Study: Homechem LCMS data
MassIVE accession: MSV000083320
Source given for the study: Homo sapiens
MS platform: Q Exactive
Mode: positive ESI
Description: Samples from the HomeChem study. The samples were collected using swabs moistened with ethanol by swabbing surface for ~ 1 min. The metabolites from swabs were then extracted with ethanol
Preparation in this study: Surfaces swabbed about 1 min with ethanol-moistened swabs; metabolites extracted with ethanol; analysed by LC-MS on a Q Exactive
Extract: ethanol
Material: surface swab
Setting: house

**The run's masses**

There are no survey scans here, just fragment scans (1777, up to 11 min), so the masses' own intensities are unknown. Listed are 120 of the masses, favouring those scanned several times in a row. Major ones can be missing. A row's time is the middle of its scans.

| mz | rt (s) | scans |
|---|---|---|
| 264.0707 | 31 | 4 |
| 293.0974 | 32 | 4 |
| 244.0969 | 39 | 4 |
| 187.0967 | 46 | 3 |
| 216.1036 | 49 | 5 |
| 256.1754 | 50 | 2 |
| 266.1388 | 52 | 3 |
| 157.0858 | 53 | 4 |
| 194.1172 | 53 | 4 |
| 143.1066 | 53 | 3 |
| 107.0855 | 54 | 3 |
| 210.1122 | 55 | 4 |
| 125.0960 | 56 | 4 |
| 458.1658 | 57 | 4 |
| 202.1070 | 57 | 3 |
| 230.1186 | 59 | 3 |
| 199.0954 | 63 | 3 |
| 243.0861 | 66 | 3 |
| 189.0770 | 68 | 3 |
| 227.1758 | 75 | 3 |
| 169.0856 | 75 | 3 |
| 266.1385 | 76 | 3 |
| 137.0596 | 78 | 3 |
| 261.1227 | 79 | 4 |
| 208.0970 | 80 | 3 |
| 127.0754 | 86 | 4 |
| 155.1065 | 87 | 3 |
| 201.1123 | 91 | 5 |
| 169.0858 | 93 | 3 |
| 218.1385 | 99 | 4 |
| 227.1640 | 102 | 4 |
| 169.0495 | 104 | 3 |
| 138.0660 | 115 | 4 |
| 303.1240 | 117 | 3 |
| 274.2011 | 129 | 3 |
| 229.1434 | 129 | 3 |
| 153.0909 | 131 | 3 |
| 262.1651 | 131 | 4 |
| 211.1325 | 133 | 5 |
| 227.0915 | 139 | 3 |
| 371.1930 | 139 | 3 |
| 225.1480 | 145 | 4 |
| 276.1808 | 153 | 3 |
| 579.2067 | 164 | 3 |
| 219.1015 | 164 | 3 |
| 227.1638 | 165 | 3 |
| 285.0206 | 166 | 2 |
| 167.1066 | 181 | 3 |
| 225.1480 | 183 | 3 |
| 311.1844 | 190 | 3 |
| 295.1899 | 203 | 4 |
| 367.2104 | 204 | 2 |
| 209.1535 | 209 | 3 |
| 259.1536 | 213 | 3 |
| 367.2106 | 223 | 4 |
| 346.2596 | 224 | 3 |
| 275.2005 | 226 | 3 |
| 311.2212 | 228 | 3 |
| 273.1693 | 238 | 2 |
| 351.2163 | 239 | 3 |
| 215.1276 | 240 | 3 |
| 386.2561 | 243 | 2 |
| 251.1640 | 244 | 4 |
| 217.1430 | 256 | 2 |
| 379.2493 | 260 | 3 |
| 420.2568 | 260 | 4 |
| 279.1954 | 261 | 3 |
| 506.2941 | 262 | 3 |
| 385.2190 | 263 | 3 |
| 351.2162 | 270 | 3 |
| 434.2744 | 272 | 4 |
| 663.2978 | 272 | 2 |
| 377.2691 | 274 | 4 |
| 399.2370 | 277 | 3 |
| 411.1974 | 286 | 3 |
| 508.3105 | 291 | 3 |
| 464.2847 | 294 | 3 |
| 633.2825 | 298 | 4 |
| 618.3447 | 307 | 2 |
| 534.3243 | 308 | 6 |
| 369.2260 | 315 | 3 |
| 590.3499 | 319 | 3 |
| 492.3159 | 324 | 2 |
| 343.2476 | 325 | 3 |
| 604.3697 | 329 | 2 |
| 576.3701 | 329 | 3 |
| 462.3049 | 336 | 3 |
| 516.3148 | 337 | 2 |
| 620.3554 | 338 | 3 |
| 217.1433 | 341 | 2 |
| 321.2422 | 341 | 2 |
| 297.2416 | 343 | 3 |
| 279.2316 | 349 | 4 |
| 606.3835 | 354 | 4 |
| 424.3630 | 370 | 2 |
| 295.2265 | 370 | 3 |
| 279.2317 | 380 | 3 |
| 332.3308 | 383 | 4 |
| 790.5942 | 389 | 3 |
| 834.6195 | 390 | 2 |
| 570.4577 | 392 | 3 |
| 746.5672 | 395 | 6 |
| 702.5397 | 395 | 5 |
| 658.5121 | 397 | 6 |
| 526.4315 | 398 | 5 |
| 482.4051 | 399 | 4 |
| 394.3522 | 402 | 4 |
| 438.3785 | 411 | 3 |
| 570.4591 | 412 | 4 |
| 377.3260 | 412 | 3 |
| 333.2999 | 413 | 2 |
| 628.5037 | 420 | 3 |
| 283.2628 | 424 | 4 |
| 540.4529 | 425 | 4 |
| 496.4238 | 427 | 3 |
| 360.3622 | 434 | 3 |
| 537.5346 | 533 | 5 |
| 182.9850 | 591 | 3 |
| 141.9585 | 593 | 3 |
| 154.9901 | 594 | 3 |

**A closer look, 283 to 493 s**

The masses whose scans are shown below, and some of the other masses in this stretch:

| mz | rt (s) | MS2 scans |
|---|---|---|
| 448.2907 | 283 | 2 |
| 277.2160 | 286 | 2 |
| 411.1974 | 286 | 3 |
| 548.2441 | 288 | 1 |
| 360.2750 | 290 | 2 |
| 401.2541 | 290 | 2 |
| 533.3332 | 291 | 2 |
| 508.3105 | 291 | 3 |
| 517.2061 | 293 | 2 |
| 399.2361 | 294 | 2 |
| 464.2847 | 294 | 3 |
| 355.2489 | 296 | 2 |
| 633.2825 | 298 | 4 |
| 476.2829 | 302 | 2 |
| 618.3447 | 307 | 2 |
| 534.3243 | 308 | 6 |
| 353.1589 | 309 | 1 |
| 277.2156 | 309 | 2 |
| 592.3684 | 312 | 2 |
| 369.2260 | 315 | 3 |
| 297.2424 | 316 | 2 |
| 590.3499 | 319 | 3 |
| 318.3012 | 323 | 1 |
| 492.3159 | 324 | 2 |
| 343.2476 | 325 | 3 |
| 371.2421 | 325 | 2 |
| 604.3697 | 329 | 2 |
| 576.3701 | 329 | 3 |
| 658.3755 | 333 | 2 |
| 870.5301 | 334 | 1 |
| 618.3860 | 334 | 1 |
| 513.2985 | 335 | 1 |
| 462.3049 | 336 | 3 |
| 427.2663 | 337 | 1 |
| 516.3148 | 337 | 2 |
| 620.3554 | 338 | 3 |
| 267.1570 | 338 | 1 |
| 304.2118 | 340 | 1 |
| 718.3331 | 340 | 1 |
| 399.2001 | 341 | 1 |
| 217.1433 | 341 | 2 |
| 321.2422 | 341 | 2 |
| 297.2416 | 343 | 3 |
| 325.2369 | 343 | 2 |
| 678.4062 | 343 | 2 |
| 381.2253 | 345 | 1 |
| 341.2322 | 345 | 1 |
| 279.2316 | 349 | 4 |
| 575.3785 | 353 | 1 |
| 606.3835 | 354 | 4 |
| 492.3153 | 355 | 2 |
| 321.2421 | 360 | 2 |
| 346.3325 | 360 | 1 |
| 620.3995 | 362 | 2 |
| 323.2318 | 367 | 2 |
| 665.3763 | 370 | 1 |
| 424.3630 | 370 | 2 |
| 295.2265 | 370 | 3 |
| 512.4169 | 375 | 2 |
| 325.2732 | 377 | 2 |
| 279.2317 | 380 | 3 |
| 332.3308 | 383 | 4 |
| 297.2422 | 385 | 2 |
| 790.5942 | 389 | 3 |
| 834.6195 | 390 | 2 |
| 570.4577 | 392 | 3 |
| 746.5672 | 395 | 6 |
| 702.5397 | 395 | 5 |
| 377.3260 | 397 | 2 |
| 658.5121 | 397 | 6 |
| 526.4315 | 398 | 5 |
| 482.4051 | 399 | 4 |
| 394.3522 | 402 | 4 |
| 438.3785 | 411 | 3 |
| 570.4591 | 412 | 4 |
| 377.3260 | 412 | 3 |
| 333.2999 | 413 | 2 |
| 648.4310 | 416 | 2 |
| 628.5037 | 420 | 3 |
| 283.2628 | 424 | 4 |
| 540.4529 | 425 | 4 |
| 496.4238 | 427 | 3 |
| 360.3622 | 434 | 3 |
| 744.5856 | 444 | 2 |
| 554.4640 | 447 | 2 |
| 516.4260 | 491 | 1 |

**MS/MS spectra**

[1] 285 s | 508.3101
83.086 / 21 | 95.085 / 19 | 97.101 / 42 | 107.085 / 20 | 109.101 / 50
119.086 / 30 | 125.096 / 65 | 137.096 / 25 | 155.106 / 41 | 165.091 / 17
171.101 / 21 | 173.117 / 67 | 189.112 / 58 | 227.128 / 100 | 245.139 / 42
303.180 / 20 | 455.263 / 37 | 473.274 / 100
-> C24H46NO10+; most likely C24H42O10 as [M+NH4]+. No structure assigned.
Peaks:
  83.086 C6H11+
  95.085 C7H11+
  97.101 C7H13+
  107.085 C8H11+
  109.101 C8H13+
  119.086 C9H11+
  137.096 C9H13O+
  155.106 C9H15O2+
  165.091 C10H13O2+
  171.101 C9H15O3+
  173.117 C9H17O3+
  189.112 C9H17O4+
  227.128 C12H19O4+
  245.139 C12H21O5+
  303.180 C15H27O6+
  455.263 C24H39O8+ loss of 2 H2O + NH3
  473.274 C24H41O9+ loss of H2O + NH3

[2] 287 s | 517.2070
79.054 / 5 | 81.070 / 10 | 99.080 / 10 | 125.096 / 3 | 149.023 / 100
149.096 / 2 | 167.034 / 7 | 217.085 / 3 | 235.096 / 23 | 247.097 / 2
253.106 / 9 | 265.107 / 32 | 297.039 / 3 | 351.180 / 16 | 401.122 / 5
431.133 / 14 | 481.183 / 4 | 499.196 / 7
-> C27H33O10+; most likely C27H32O10 as [M+H]+. No structure assigned.
Peaks:
  79.054 C6H7+
  81.070 C6H9+
  99.080 C6H11O+
  149.023 C8H5O3+
  167.034 C8H7O4+
  235.096 C13H15O4+
  253.106 C13H17O5+
  265.107 C14H17O5+
  351.180 C19H27O6+
  401.122 C21H21O8+
  431.133 C22H23O9+ loss of C5H10O
  499.196 C27H31O9+ loss of H2O

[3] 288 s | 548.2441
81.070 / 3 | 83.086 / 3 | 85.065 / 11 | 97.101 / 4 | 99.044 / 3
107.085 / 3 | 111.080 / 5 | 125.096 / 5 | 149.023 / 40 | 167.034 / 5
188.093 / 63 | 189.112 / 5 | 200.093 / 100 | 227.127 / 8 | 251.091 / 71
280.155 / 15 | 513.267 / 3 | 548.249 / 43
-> Small ions: 111.080 C7H11O+, 85.065 C5H9O+.

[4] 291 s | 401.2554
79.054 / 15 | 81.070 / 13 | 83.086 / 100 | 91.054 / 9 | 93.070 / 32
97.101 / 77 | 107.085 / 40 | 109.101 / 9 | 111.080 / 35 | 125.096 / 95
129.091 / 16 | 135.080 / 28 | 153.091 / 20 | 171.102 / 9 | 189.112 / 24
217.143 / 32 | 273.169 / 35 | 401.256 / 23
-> Small ions: 171.102 C9H15O3+, 129.091 C7H13O2+, 111.080 C7H11O+, 109.101 C8H13+, 107.085 C8H11+, 97.101 C7H13+, 93.070 C7H9+, 91.054 C7H7+, 83.086 C6H11+, 81.070 C6H9+, 79.054 C6H7+. Ranked ion formulas (unconfirmed): C20H38N2O4P+, score 0.12.

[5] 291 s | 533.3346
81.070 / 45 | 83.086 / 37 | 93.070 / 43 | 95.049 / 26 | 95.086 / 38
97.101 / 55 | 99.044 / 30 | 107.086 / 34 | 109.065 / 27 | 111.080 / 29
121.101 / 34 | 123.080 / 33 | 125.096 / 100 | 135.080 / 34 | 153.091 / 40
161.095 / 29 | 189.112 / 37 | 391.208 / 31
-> Small ions: 153.091 C9H13O2+, 121.101 C9H13+, 111.080 C7H11O+, 109.065 C7H9O+, 107.086 C8H11+, 99.044 C5H7O2+, 97.101 C7H13+, 95.086 C7H11+, 95.049 C6H7O+, 93.070 C7H9+, 83.086 C6H11+, 81.070 C6H9+. Ranked ion formulas (unconfirmed): C26H50N2O7P+, score 0.47.

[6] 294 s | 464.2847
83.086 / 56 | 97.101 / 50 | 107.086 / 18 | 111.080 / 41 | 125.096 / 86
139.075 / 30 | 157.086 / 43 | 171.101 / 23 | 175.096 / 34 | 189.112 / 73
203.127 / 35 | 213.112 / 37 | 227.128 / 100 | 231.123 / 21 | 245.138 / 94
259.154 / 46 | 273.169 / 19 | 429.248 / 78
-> Ion formula probably C22H42NO9+.
Peaks:
  83.086 C6H11+
  97.101 C7H13+
  107.086 C8H11+
  111.080 C7H11O+
  139.075 C8H11O2+
  157.086 C8H13O3+
  171.101 C9H15O3+
  175.096 C8H15O4+
  189.112 C9H17O4+
  203.127 C10H19O4+
  213.112 C11H17O4+
  227.128 C12H19O4+
  231.123 C11H19O5+
  245.138 C12H21O5+
  259.154 C13H23O5+
  273.169 C14H25O5+
  429.248 C22H37O8+ loss of H2O + NH3

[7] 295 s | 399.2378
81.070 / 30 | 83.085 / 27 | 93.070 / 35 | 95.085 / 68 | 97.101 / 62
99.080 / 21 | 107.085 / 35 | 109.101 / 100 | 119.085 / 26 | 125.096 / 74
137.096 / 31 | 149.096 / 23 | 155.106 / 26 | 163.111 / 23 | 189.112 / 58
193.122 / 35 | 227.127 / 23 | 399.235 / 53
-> Ranked ion formulas (unconfirmed): C21H35O7+, score 0.86. Under C21H35O7+: fragments: 227.127 C12H19O4+, 193.122 C12H17O2+, 189.112 C9H17O4+, 163.111 C11H15O+, 155.106 C9H15O2+, 149.096 C10H13O+, 137.096 C9H13O+, 119.085 C9H11+, 109.101 C8H13+, 107.085 C8H11+, 99.080 C6H11O+, 97.101 C7H13+, 95.085 C7H11+, 93.070 C7H9+, 83.085 C6H11+, 81.070 C6H9+. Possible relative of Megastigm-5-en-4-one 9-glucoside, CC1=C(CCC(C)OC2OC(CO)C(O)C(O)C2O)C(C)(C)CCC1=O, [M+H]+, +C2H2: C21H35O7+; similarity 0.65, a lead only.

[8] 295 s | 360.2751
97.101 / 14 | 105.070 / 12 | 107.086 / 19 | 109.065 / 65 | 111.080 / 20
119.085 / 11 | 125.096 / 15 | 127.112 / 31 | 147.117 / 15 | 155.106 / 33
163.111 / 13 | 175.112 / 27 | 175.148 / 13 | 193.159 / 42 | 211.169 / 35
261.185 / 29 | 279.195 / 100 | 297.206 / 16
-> Ranked ion formulas (unconfirmed): C19H38NO5+, score 0.70. Under C19H38NO5+: assigned ions: 297.206 C17H29O4+, 279.195 C17H27O3+, 261.185 C17H25O2+, 211.169 C13H23O2+, 193.159 C13H21O+, 175.148 C13H19+, 175.112 C12H15O+, 163.111 C11H15O+, 155.106 C9H15O2+, 147.117 C11H15+, 127.112 C8H15O+, 119.085 C9H11+, 111.080 C7H11O+, 109.065 C7H9O+, 107.086 C8H11+, 105.070 C8H9+, 97.101 C7H13+.

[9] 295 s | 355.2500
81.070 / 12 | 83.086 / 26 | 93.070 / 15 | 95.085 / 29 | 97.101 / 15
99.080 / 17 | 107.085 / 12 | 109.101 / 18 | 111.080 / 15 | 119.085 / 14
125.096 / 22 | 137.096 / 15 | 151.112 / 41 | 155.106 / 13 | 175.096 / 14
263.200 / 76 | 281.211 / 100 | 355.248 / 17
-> Small ions: 155.106 C9H15O2+, 151.112 C10H15O+, 137.096 C9H13O+, 119.085 C9H11+, 111.080 C7H11O+, 109.101 C8H13+, 107.085 C8H11+, 99.080 C6H11O+, 97.101 C7H13+, 95.085 C7H11+, 93.070 C7H9+, 83.086 C6H11+, 81.070 C6H9+.

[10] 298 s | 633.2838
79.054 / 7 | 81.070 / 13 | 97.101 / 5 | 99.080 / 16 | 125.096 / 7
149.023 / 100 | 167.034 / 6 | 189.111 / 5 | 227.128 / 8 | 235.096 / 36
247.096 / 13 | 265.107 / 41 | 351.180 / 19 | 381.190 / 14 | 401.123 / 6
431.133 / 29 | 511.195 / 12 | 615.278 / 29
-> Small ions: 99.080 C6H11O+, 97.101 C7H13+, 81.070 C6H9+, 79.054 C6H7+. Ranked ion formulas (unconfirmed): C32H45N2O9S+, score 0.10.

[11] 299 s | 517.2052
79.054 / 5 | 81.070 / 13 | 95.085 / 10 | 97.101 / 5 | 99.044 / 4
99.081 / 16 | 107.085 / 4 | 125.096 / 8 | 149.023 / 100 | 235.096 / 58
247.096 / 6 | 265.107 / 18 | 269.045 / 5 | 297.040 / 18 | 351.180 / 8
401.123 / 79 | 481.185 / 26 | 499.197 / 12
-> C27H33O10+; most likely C27H32O10 as [M+H]+. No structure assigned.
Peaks:
  79.054 C6H7+
  81.070 C6H9+
  95.085 C7H11+
  97.101 C7H13+
  99.044 C5H7O2+
  99.081 C6H11O+
  149.023 C8H5O3+
  235.096 C13H15O4+
  247.096 C14H15O4+
  265.107 C14H17O5+
  269.045 C15H9O5+
  297.040 C16H9O6+
  351.180 C19H27O6+
  401.123 C21H21O8+
  481.185 C27H29O8+ loss of 2 H2O
  499.197 C27H31O9+ loss of H2O

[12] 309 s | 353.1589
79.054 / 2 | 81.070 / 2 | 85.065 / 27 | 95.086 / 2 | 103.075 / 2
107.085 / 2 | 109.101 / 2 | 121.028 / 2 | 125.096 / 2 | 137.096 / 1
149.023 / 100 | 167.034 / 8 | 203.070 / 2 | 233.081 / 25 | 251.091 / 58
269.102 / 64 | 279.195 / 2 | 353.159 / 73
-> The ion is C18H25O7+.
Peaks:
  85.065 C5H9O+
  149.023 C8H5O3+
  167.034 C8H7O4+
  233.081 C13H13O4+
  251.091 C13H15O5+
  269.102 C13H17O6+ loss of C5H8O
  353.159 C18H25O7+ precursor

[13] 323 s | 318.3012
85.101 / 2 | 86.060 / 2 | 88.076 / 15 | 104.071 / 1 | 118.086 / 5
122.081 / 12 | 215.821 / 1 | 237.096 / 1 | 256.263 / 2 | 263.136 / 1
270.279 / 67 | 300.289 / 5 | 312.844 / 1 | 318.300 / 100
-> The ion is C18H40NO3+.
Candidates for C18H39NO3 [M+H]+, with the chance of each:
  N,N-bis(2-hydroxyethyl)tetradecan-1-amine oxide, CCCCCCCCCCCCCC[N+]([O-])(CCO)CCO 27%
  other 73%
Peaks:
  88.076 C4H10NO+
  118.086 C5H12NO2+
  122.081 C4H12NO3+
  270.279 C17H36NO+ loss of CH4O2
  300.289 C18H38NO2+ loss of H2O
  318.300 C18H40NO3+ precursor

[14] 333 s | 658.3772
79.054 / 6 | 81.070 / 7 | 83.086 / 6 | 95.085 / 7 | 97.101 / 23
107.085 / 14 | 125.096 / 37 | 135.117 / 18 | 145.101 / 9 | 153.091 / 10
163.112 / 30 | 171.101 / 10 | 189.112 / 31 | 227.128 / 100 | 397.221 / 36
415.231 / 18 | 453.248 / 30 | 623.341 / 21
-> Ion formula probably C33H56NO12+. This scan alone may not settle the call.
Peaks:
  79.054 C6H7+
  81.070 C6H9+
  83.086 C6H11+
  95.085 C7H11+
  97.101 C7H13+
  107.085 C8H11+
  135.117 C10H15+
  145.101 C11H13+
  153.091 C9H13O2+
  163.112 C11H15O+
  171.101 C9H15O3+
  189.112 C9H17O4+
  227.128 C12H19O4+
  397.221 C21H33O7+
  415.231 C21H35O8+
  453.248 C24H37O8+
  623.341 C33H51O11+ loss of H2O + NH3

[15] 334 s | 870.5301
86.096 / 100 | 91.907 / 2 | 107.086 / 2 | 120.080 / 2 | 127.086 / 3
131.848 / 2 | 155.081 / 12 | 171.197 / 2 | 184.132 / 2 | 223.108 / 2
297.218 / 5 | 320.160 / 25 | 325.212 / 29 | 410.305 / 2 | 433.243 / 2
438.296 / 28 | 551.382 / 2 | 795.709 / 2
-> Ion formula probably C45H72N7O10+.
Peaks:
  86.096 C5H12N+
  155.081 C7H11N2O2+
  297.218 C16H29N2O3+

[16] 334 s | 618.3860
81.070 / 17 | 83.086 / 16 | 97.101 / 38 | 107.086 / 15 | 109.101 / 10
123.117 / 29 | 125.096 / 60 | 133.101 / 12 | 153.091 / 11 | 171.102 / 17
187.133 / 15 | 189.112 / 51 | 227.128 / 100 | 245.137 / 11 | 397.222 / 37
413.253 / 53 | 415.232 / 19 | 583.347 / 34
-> Ion formula probably C31H56NO11+.
Peaks:
  81.070 C6H9+
  83.086 C6H11+
  97.101 C7H13+
  107.086 C8H11+
  109.101 C8H13+
  123.117 C9H15+
  133.101 C10H13+
  153.091 C9H13O2+
  171.102 C9H15O3+
  187.133 C10H19O3+
  189.112 C9H17O4+
  227.128 C12H19O4+
  245.137 C12H21O5+
  397.222 C21H33O7+
  413.253 C22H37O7+
  415.232 C21H35O8+
  583.347 C31H51O10+ loss of H2O + NH3

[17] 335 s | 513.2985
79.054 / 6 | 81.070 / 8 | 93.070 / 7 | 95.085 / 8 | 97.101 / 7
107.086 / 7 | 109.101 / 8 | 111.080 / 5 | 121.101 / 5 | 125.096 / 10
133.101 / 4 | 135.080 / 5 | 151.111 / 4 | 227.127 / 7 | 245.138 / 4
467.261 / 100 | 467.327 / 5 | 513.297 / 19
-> Small ions: 109.101 C8H13+, 107.086 C8H11+, 97.101 C7H13+, 95.085 C7H11+, 93.070 C7H9+, 81.070 C6H9+, 79.054 C6H7+.

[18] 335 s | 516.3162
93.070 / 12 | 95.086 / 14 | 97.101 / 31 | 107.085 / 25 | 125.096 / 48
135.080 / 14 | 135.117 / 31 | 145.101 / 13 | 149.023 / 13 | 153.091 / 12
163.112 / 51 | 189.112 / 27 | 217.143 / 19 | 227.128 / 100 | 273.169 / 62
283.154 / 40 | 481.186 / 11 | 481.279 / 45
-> Ion formula probably C26H46NO9+. Another ion of the same compound would help confirm this.
Peaks:
  93.070 C7H9+
  95.086 C7H11+
  97.101 C7H13+
  107.085 C8H11+
  135.117 C10H15+
  145.101 C11H13+
  149.023 C8H5O3+
  153.091 C9H13O2+
  163.112 C11H15O+
  189.112 C9H17O4+
  217.143 C11H21O4+
  227.128 C12H19O4+
  273.169 C14H25O5+
  283.154 C15H23O5+
  481.279 C26H41O8+ loss of H2O + NH3

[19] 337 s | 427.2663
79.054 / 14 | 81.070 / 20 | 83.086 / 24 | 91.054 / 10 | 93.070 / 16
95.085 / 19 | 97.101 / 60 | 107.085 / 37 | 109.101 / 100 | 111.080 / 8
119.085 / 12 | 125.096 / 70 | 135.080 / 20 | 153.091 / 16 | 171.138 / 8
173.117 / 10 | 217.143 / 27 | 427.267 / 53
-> Ion formula probably C21H40NaO7+. Another ion of the same compound would help confirm this.
Peaks:
  79.054 C6H7+
  81.070 C6H9+
  83.086 C6H11+
  91.054 C7H7+
  93.070 C7H9+
  95.085 C7H11+
  97.101 C7H13+
  107.085 C8H11+
  109.101 C8H13+
  111.080 C7H11O+
  119.085 C9H11+
  153.091 C9H13O2+
  171.138 C10H19O2+
  173.117 C9H17O3+
  217.143 C11H21O4+
  427.267 C21H40NaO7+ precursor

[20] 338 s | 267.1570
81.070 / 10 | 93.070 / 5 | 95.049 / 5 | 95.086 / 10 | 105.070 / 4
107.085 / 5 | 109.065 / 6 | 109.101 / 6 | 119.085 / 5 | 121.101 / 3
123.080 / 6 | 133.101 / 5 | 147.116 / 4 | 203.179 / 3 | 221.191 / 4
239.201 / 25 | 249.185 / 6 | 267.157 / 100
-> The ion is C13H24NaO4+. Another ion of the same compound would help confirm this.
Peaks:
  81.070 C6H9+
  93.070 C7H9+
  95.049 C6H7O+
  95.086 C7H11+
  105.070 C8H9+
  107.085 C8H11+
  109.065 C7H9O+
  109.101 C8H13+
  119.085 C9H11+
  121.101 C9H13+
  123.080 C8H11O+
  133.101 C10H13+
  147.116 C11H15+
  267.157 C13H24NaO4+ precursor

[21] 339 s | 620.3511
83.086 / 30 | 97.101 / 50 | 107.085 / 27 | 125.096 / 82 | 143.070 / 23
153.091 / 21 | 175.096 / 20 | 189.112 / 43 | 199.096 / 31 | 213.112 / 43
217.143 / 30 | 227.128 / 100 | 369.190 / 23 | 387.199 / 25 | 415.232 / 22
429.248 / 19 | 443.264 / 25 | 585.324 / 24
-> Small ions: 153.091 C9H13O2+, 143.070 C7H11O3+, 107.085 C8H11+, 97.101 C7H13+, 83.086 C6H11+.

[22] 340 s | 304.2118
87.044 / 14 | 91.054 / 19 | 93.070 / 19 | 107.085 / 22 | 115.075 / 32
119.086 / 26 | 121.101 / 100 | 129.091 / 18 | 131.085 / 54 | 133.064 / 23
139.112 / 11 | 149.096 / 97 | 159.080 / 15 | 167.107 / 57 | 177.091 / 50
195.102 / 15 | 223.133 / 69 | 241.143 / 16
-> C15H30NO5+; most likely C15H26O5 as [M+NH4]+. No structure assigned.
Candidates for C15H26O5 [M+NH4]+, with the chance of each:
  diethyl 6-oxoundecanedioate, CCOC(=O)CCCCC(=O)CCCCC(=O)OCC 18%
  other 82%
Peaks:
  87.044 C4H7O2+
  91.054 C7H7+
  93.070 C7H9+
  107.085 C8H11+
  115.075 C6H11O2+
  119.086 C9H11+
  121.101 C9H13+
  129.091 C7H13O2+
  131.085 C10H11+
  133.064 C9H9O+
  139.112 C9H15O+
  149.096 C10H13O+
  159.080 C11H11O+
  167.107 C10H15O2+
  223.133 C13H19O3+
  241.143 C13H21O4+

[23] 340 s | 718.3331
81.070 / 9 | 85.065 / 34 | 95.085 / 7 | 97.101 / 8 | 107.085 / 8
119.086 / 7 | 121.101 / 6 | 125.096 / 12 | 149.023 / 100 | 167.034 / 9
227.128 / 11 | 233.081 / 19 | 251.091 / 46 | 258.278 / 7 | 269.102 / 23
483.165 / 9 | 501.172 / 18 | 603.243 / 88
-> Small ions: 121.101 C9H13+, 119.086 C9H11+, 107.085 C8H11+, 97.101 C7H13+, 95.085 C7H11+, 85.065 C5H9O+, 81.070 C6H9+.

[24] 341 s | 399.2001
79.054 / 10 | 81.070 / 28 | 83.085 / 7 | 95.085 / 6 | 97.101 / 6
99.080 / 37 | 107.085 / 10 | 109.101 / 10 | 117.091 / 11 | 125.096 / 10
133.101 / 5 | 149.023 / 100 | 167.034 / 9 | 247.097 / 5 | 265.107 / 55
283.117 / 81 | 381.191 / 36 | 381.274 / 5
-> C20H31O8+; most likely C20H30O8 as [M+H]+. No structure assigned.
Candidates for C20H30O8 [M+H]+, with the chance of each:
  bis[2,2-bis(hydroxymethyl)butyl] benzene-1,4-dicarboxylate, CCC(CO)(CO)COC(=O)c1ccc(C(=O)OCC(CC)(CO)CO)cc1 18%
  O=C(OCC(CCO)CCO)c1ccc(C(=O)OCC(CCO)CCO)cc1 6%
  bis(2,6-dihydroxyhexyl) benzene-1,4-dicarboxylate, O=C(OCC(O)CCCCO)c1ccc(C(=O)OCC(O)CCCCO)cc1 6%
  bis[2,2-bis(hydroxymethyl)butyl] benzene-1,3-dicarboxylate, CCC(CO)(CO)COC(=O)c1cccc(C(=O)OCC(CC)(CO)CO)c1 6%
  other 64%
Peaks:
  79.054 C6H7+
  81.070 C6H9+
  83.085 C6H11+
  95.085 C7H11+
  97.101 C7H13+
  99.080 C6H11O+
  107.085 C8H11+
  109.101 C8H13+
  117.091 C6H13O2+
  133.101 C10H13+
  149.023 C8H5O3+
  167.034 C8H7O4+
  265.107 C14H17O5+
  283.117 C14H19O6+
  381.191 C20H29O7+ loss of H2O

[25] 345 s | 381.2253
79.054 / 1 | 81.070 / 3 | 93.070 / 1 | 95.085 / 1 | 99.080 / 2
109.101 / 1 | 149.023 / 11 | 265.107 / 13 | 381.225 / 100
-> Small ions: 99.080 C6H11O+, 81.070 C6H9+, 79.054 C6H7+. Ranked ion formulas (unconfirmed): C21H33O6+, score 0.45.

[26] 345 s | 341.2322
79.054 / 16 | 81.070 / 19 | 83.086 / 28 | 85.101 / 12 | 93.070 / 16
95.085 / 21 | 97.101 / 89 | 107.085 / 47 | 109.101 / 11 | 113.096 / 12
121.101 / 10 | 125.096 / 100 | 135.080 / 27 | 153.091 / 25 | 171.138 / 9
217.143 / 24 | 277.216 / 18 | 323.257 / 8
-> The ion is C19H33O5+.
Peaks:
  79.054 C6H7+
  81.070 C6H9+
  83.086 C6H11+
  85.101 C6H13+
  93.070 C7H9+
  95.085 C7H11+
  97.101 C7H13+
  107.085 C8H11+
  109.101 C8H13+
  113.096 C7H13O+
  121.101 C9H13+
  153.091 C9H13O2+
  171.138 C10H19O2+
  217.143 C11H21O4+
  277.216 C18H29O2+ loss of CH2O2 + H2O

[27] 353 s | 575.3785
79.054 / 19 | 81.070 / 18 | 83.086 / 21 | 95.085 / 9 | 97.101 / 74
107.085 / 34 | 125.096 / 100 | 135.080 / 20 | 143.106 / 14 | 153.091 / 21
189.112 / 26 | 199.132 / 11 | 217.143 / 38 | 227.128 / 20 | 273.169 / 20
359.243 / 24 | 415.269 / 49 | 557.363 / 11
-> Ranked ion formulas (unconfirmed): C30H55O10+, score 0.77. The first would be C30H54O10 as [M+H]+. Under C30H55O10+: assigned ions: 415.269 C22H39O7+, 359.243 C19H35O6+, 273.169 C14H25O5+, 227.128 C12H19O4+, 217.143 C11H21O4+, 199.132 C11H19O3+, 189.112 C9H17O4+, 153.091 C9H13O2+, 143.106 C8H15O2+, 107.085 C8H11+, 97.101 C7H13+, 95.085 C7H11+, 83.086 C6H11+, 81.070 C6H9+, 79.054 C6H7+.

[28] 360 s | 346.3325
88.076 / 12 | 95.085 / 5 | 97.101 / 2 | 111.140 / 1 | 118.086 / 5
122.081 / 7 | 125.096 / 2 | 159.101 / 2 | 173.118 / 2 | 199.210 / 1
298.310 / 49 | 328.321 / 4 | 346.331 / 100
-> The ion is C20H44NO3+.
Candidates for C20H44NO3 [M]+, with the chance of each:
  CCCCCCCCCCCCCCCC[N+](O)(CCO)CCO (in silico) 18%
  other 82%
Peaks:
  88.076 C4H10NO+
  95.085 C7H11+
  118.086 C5H12NO2+
  122.081 C4H12NO3+
  298.310 C19H40NO+ loss of CH4O2
  328.321 C20H42NO2+ loss of H2O
  346.331 C20H44NO3+ precursor

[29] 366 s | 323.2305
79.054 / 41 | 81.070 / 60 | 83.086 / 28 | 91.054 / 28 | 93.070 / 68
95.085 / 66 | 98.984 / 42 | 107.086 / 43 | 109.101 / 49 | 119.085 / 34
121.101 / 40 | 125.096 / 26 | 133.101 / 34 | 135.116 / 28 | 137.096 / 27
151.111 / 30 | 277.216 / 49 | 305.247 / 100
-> Small ions: 121.101 C9H13+, 119.085 C9H11+, 109.101 C8H13+, 107.086 C8H11+, 95.085 C7H11+, 93.070 C7H9+, 91.054 C7H7+, 83.086 C6H11+, 81.070 C6H9+, 79.054 C6H7+. Possible markers: 91.054 (benzyl or tropylium).

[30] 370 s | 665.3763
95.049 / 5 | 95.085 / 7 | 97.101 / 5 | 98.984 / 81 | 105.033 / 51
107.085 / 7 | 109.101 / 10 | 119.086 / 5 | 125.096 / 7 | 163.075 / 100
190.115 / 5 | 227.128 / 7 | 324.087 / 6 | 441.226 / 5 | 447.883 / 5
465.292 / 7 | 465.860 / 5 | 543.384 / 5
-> Small ions: 109.101 C8H13+, 107.085 C8H11+, 97.101 C7H13+, 95.085 C7H11+, 95.049 C6H7O+. Ranked ion formulas (unconfirmed): C36H54N2NaO8+, score 0.09.

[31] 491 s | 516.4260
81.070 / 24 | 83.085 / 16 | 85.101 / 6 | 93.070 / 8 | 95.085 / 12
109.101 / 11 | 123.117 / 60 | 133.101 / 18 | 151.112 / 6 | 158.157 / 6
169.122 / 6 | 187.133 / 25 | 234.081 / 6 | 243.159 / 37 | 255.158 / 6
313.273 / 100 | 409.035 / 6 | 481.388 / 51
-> Ion formula probably C29H58NO6+.
Peaks:
  81.070 C6H9+
  83.085 C6H11+
  85.101 C6H13+
  93.070 C7H9+
  95.085 C7H11+
  109.101 C8H13+
  123.117 C9H15+
  133.101 C10H13+
  151.112 C10H15O+
  169.122 C10H17O2+
  187.133 C10H19O3+
  243.159 C13H23O4+
  255.158 C14H23O4+
  313.273 C19H37O3+
  481.388 C29H53O5+ loss of H2O + NH3

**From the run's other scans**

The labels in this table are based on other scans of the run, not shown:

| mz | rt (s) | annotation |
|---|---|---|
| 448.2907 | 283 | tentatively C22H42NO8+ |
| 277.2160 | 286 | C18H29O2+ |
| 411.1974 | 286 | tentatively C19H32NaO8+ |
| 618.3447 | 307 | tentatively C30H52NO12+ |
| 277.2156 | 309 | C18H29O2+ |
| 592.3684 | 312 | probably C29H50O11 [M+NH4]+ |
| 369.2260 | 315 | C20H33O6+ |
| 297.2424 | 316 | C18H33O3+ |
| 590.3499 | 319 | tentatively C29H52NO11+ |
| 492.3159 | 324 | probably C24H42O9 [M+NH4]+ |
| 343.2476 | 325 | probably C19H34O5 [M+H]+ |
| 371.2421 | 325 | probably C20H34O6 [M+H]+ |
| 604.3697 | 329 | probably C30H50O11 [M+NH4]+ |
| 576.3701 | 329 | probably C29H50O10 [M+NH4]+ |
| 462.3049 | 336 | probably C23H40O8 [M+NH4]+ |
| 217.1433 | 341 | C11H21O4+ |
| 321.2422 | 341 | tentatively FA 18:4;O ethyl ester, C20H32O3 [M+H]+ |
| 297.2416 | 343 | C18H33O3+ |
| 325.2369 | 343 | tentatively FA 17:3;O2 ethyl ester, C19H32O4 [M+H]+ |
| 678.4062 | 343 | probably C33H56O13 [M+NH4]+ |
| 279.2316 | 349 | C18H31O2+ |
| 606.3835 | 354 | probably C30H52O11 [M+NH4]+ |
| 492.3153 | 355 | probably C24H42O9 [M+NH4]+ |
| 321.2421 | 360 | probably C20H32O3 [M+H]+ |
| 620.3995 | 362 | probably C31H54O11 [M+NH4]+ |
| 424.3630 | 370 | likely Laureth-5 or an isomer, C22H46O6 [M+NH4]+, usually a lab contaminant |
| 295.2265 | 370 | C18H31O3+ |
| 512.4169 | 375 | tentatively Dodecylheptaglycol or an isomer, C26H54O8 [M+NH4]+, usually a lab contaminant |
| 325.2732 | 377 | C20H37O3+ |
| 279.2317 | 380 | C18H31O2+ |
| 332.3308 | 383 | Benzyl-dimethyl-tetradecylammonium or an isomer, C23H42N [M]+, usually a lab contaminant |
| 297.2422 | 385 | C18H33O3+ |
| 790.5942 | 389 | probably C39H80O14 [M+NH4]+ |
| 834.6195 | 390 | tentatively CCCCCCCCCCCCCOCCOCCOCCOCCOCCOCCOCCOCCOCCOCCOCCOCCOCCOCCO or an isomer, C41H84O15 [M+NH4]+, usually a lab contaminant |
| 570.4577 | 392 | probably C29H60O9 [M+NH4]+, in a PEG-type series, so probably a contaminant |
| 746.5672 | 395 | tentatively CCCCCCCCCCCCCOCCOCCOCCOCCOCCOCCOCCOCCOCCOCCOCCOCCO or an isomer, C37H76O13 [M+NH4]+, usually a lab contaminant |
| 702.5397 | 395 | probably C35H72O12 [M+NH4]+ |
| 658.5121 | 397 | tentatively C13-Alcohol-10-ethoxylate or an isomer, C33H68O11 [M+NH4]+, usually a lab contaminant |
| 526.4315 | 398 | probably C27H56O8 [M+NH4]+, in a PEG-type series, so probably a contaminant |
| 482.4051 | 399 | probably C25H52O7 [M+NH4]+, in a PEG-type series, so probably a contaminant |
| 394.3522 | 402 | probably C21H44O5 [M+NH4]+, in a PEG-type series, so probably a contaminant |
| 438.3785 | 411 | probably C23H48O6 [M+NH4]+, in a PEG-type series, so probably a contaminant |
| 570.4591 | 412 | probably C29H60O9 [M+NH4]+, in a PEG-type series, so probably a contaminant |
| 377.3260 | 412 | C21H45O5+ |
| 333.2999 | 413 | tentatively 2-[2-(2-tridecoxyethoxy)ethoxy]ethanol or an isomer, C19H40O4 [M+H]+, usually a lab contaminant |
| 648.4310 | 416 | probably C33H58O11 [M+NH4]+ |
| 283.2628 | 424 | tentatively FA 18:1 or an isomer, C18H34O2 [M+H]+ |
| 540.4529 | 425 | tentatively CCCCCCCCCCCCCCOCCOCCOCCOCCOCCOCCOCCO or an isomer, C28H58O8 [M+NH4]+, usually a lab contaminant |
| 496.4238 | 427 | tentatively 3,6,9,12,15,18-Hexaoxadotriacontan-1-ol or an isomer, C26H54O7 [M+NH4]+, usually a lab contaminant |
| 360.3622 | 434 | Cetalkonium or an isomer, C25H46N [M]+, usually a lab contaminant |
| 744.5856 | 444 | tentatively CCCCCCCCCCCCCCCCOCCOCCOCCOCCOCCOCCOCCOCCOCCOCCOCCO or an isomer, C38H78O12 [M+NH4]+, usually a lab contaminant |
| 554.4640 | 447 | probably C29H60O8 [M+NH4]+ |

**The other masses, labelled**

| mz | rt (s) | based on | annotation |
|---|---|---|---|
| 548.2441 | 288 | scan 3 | not assigned |
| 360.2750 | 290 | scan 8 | not assigned |
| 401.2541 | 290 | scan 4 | not assigned |
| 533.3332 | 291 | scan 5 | not assigned |
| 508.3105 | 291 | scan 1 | probably C24H42O10 [M+NH4]+ |
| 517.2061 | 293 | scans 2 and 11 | probably C27H32O10 [M+H]+ |
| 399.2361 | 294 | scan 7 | not assigned |
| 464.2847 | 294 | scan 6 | tentatively C22H42NO9+ |
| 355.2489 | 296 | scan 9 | not assigned |
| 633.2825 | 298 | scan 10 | not assigned |
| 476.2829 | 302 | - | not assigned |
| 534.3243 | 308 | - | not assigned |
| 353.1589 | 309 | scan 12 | C18H25O7+ |
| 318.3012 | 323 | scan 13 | C18H40NO3+ |
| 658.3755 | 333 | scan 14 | tentatively C33H56NO12+ |
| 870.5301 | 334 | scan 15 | tentatively C45H72N7O10+ |
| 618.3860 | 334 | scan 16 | tentatively C31H56NO11+ |
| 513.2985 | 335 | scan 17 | not assigned |
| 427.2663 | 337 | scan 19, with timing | tentatively C21H40NaO7+, though it may just be [M+H-H2O]+ of the molecule that gives 462.3049 (C23H40O8) |
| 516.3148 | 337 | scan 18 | tentatively C26H46NO9+ |
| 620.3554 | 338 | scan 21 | not assigned |
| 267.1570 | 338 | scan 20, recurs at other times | probably C13H24NaO4+ (perhaps background, or a peak's tail) |
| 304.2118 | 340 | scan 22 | probably C15H26O5 [M+NH4]+ |
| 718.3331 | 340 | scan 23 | not assigned |
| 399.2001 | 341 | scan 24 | probably C20H30O8 [M+H]+ |
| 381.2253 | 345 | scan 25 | not assigned |
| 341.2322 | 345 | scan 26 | C19H33O5+ |
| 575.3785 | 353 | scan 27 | not assigned |
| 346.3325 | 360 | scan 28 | C20H44NO3+ |
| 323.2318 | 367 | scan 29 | not assigned |
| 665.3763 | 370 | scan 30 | not assigned |
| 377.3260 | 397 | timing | probably [M+H]+ of the molecule that gives 394.3522 (C21H44O5), in a PEG-type series, so probably a contaminant |
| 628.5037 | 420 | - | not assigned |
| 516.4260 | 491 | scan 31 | tentatively C29H58NO6+ |

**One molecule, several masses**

- At 402 s, 2 masses probably come from one molecule, C21H44O5, in a PEG-type series, so probably a contaminant: 394.3522 [M+NH4]+ and 377.3260 [M+H]+.